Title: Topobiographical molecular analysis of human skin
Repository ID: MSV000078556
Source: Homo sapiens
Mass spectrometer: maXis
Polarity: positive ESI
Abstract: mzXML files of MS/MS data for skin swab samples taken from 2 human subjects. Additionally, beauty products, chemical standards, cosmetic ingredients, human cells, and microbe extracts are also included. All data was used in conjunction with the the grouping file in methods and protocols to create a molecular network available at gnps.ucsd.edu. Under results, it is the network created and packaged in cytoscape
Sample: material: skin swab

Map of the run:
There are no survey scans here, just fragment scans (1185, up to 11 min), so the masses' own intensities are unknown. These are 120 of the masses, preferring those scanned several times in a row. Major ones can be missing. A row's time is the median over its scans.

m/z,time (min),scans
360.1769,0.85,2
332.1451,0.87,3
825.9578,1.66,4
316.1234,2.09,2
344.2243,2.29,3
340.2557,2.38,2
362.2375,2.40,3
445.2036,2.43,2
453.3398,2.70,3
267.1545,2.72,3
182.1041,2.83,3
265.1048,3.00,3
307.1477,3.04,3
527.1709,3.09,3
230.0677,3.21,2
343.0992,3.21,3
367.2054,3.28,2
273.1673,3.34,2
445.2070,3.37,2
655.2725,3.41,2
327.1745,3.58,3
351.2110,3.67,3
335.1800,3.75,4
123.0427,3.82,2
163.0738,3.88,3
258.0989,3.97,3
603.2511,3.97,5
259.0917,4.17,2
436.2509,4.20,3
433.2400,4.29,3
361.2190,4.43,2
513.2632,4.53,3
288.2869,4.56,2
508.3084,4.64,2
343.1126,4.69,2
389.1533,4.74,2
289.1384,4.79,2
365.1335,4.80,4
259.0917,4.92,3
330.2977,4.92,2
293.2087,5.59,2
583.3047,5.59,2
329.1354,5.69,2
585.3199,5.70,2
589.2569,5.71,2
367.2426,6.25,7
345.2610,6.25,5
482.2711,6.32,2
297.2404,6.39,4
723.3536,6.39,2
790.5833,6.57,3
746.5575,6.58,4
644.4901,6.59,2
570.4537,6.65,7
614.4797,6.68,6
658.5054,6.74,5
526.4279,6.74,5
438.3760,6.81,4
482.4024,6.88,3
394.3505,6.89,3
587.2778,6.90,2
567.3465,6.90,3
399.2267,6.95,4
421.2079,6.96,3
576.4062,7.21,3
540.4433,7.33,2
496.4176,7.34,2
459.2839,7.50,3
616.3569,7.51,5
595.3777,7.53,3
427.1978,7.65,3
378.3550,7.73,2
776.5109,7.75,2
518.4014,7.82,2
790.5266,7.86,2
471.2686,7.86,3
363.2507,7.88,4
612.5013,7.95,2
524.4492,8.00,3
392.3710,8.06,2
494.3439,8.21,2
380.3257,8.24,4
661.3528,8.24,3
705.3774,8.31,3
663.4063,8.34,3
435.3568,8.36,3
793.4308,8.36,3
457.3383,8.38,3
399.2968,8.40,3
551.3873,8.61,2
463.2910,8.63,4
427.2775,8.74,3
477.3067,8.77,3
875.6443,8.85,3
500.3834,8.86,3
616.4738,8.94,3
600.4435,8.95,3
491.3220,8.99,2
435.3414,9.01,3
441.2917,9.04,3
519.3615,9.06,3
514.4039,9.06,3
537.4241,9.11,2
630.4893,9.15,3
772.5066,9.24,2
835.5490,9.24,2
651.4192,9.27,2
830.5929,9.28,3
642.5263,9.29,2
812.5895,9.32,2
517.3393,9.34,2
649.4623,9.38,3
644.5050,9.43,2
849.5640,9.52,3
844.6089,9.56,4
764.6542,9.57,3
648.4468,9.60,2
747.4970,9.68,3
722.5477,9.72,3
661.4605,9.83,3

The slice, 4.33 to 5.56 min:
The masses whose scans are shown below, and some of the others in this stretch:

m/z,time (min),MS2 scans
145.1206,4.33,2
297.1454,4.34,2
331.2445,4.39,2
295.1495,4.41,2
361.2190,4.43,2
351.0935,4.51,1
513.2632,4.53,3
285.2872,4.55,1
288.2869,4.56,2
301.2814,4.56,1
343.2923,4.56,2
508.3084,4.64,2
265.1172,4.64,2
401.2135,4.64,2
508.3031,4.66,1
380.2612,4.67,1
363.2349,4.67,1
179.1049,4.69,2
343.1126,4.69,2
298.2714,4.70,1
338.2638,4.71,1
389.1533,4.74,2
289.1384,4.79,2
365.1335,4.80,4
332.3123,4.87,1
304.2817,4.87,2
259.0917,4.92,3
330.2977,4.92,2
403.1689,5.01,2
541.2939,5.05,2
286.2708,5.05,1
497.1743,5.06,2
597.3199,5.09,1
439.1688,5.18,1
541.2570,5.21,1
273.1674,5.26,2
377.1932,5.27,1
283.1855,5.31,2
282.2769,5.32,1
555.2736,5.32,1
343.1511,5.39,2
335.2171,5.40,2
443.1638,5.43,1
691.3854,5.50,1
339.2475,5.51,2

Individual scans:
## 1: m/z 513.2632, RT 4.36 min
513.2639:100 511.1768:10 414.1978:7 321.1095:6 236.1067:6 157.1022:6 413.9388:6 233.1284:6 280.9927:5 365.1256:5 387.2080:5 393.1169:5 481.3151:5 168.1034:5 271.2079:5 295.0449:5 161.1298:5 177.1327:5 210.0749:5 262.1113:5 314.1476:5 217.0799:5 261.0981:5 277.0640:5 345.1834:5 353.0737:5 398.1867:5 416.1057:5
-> Tentative composition C24H42NaO10+. This ion alone may not settle the call.

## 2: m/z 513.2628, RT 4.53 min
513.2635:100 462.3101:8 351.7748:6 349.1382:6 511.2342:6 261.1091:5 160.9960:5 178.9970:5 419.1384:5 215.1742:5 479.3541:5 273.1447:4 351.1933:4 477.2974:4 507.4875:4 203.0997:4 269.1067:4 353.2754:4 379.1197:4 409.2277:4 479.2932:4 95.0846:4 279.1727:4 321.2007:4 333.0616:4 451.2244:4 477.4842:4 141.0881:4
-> Tentative composition C24H42NaO10+. This ion alone may not settle the call.

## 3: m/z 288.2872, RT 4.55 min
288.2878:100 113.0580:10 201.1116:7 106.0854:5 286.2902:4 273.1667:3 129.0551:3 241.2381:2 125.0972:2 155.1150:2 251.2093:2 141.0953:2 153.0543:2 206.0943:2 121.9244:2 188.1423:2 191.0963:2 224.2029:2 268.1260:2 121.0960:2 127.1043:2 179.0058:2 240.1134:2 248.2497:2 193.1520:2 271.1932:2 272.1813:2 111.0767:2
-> Tentative composition C17H38NO2+. A better scan would help confirm this.

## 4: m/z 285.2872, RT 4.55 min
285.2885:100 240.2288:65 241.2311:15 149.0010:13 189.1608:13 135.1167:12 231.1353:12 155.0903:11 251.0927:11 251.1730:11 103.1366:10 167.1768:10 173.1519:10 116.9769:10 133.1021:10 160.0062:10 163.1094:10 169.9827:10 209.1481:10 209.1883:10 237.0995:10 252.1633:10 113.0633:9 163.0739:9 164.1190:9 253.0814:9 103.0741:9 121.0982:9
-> Mass differences fit C2H7N to 240.2288. Tentative composition C17H37N2O+. A better scan would help confirm this.

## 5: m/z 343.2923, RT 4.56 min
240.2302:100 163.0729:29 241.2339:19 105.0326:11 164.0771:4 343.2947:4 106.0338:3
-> Composition C19H39N2O3+; not identified further. A better scan would help confirm this. (p = 0.93)

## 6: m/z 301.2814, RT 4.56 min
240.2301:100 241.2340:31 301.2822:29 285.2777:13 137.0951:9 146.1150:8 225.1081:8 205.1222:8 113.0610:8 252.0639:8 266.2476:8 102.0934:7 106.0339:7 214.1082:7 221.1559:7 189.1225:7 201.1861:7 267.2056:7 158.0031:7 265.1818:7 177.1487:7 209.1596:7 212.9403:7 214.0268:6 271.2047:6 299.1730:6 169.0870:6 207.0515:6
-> Likely formula C17H36N2O2 ([M+H]+, ion C17H37N2O2+). A better scan would help confirm this. (p = 0.87).
Chance of each structure for C17H36N2O2 [M+H]+:
lauramidopropyl dimethylamine oxide, CCCCCCCCCCCC(=O)NCCC[N+](C)(C)[O-]: 0.40
something else: 0.60

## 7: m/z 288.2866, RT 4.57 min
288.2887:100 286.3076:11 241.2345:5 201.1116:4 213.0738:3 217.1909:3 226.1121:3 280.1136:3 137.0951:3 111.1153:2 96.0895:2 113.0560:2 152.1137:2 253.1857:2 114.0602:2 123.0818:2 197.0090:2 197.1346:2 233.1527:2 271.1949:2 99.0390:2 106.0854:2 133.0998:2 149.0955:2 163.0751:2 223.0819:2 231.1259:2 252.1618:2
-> Tentative composition C17H38NO2+. A better scan would help confirm this.

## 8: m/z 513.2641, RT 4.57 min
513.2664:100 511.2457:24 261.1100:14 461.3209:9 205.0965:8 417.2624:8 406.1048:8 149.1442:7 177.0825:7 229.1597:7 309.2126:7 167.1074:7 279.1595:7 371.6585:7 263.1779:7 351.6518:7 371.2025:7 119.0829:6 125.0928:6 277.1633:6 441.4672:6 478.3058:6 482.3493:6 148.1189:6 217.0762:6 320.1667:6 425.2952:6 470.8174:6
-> Composition C24H42NaO10+; not identified further. This ion alone may not settle the call.

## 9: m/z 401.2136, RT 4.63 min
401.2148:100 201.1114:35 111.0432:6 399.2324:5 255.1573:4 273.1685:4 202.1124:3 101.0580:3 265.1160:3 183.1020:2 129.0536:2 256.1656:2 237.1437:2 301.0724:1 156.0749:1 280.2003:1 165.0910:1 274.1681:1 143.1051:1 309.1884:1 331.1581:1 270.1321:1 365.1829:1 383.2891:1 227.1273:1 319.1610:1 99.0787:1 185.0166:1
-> Mass differences fit C6H10O4 to 255.1573. Tentative composition C20H33O8+. (p = 0.86) Class: Carboxylic acids and derivatives.

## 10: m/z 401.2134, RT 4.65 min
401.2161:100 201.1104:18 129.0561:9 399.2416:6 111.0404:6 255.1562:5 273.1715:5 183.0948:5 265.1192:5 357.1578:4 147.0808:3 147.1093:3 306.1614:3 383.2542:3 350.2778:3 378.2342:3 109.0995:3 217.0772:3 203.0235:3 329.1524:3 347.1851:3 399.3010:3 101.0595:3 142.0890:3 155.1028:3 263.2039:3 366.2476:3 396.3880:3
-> Mass differences fit C6H10O4 to 255.1562. Tentative composition C20H33O8+. A better scan would help confirm this.

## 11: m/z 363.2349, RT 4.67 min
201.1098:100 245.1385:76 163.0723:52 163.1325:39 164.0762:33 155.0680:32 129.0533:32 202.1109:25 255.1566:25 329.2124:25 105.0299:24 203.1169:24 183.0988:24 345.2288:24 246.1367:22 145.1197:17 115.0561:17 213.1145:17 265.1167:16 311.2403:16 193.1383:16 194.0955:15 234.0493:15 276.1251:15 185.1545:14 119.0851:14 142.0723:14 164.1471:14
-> Composition C18H35O7+; not identified further. A better scan would help confirm this. Much of the strong signal is not assigned to this ion.

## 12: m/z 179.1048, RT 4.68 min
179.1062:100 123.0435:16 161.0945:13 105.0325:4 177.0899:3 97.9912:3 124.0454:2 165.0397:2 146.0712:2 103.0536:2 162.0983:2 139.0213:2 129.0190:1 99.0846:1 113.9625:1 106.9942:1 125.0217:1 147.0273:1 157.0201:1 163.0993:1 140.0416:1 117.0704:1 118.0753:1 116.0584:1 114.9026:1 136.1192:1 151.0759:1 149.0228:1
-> Mass differences fit H2O to 161.0945. Composition C11H15O2+; not identified further. A better scan would help confirm this. (p = 0.91)

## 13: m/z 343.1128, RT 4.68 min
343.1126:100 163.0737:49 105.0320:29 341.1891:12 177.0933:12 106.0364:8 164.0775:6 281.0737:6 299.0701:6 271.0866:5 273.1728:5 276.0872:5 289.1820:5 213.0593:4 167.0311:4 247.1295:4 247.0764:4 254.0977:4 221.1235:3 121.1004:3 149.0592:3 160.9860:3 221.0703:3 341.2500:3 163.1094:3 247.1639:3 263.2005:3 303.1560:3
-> Tentative composition C17H20NaO6+. This ion alone may not settle the call. (p = 0.66)

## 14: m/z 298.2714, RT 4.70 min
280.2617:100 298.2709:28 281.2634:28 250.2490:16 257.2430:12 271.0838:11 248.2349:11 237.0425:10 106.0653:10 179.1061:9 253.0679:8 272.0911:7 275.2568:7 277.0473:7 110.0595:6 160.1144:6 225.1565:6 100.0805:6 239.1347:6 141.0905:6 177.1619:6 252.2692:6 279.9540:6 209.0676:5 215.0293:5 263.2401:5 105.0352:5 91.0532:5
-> Mass differences fit H2O to 280.2617. Tentative composition C18H36NO2+. (p = 0.80)

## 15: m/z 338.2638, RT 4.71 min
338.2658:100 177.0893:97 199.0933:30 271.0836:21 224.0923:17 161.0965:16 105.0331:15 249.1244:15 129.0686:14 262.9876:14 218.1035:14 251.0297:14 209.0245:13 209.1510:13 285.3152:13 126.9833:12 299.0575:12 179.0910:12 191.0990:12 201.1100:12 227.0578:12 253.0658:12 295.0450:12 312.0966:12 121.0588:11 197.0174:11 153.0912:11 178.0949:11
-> Tentative composition C18H37NNaO3+. This ion alone may not settle the call.

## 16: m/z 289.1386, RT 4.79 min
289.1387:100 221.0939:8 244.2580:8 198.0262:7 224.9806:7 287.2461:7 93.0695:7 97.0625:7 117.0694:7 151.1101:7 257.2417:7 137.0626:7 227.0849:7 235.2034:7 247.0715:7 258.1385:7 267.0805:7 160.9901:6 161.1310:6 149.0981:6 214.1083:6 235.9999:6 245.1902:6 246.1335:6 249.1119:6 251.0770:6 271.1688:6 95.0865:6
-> Tentative composition C15H22NaO4+. This ion alone may not settle the call.

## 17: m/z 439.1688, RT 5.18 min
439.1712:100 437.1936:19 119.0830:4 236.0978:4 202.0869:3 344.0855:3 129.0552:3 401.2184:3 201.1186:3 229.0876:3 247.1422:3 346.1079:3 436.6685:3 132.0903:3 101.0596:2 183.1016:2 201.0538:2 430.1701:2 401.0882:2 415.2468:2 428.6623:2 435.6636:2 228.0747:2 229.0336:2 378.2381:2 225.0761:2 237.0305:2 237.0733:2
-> Tentative composition C23H28NaO7+. This ion alone may not settle the call.

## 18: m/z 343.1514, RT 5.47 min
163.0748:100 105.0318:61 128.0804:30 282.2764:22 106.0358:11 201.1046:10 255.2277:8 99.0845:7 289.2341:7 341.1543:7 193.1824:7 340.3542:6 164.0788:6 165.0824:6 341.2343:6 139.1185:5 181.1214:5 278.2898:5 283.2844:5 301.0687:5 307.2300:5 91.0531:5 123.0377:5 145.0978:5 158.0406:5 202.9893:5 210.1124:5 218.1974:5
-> Tentatively Di(propylene glycol) dibenzoate, CC(COCC(C)OC(=O)c1ccccc1)OC(=O)c1ccccc1 or a related isomer (C20H22O5, [M+H]+). (p = 0.59).
Chance of each structure for C20H22O5 [M+H]+:
Di(propylene glycol) dibenzoate, CC(COCC(C)OC(=O)c1ccccc1)OC(=O)c1ccccc1: 0.43
2-(2-benzoyloxypropoxy)propyl benzoate, CC(COC(=O)c1ccccc1)OCC(C)OC(=O)c1ccccc1: 0.20
3-(3-benzoyloxypropoxy)propyl benzoate, O=C(OCCCOCCCOC(=O)c1ccccc1)c1ccccc1: 0.09
something else: 0.28

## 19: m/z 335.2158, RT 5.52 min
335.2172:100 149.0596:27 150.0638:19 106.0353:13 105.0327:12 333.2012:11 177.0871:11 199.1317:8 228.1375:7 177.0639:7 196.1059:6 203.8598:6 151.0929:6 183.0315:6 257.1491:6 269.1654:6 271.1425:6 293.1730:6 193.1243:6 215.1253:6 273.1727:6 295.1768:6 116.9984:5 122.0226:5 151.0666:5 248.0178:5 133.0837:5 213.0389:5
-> Tentative composition C18H32NaO4+. This ion alone may not settle the call.

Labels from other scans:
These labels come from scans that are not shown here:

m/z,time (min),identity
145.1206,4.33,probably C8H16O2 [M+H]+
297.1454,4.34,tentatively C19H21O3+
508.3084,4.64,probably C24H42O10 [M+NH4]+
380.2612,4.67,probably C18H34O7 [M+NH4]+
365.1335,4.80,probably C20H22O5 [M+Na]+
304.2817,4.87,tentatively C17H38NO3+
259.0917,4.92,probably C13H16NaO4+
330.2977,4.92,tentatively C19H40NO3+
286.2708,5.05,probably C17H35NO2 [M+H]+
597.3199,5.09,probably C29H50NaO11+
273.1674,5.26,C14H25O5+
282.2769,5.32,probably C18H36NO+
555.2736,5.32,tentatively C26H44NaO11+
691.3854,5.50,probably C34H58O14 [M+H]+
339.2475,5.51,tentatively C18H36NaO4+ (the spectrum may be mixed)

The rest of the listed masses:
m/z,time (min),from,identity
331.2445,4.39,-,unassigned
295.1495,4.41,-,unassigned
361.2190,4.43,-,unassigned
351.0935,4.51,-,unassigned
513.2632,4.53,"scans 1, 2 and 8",tentatively C24H42NaO10+
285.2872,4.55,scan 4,tentatively C17H37N2O+
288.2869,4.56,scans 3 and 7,tentatively C17H38NO2+
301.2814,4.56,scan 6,probably C17H36N2O2 [M+H]+
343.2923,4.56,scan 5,probably C19H39N2O3+
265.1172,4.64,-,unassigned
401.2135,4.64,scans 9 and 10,tentatively C20H33O8+
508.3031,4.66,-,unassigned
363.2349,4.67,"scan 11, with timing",probably [M+H]+ of the molecule that gives 380.2612 (C18H34O7)
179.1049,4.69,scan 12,probably C11H15O2+
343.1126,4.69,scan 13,tentatively C17H20NaO6+
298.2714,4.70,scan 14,tentatively C18H36NO2+
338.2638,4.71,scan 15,tentatively C18H37NNaO3+
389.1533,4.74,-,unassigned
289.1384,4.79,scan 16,tentatively C15H22NaO4+
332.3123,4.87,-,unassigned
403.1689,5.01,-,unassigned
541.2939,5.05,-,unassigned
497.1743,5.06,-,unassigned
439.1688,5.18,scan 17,tentatively C23H28NaO7+
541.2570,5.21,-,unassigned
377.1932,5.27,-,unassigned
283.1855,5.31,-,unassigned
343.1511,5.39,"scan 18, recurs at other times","tentatively Di(propylene glycol) dibenzoate or an isomer, C20H22O5 [M+H]+, usually a lab contaminant (perhaps background, or a peak's tail)"
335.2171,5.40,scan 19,tentatively C18H32NaO4+
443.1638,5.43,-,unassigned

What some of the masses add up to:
- At 4.67 min, 2 masses probably come from one molecule, C18H34O7: 380.2612 [M+NH4]+ and 363.2349 [M+H]+.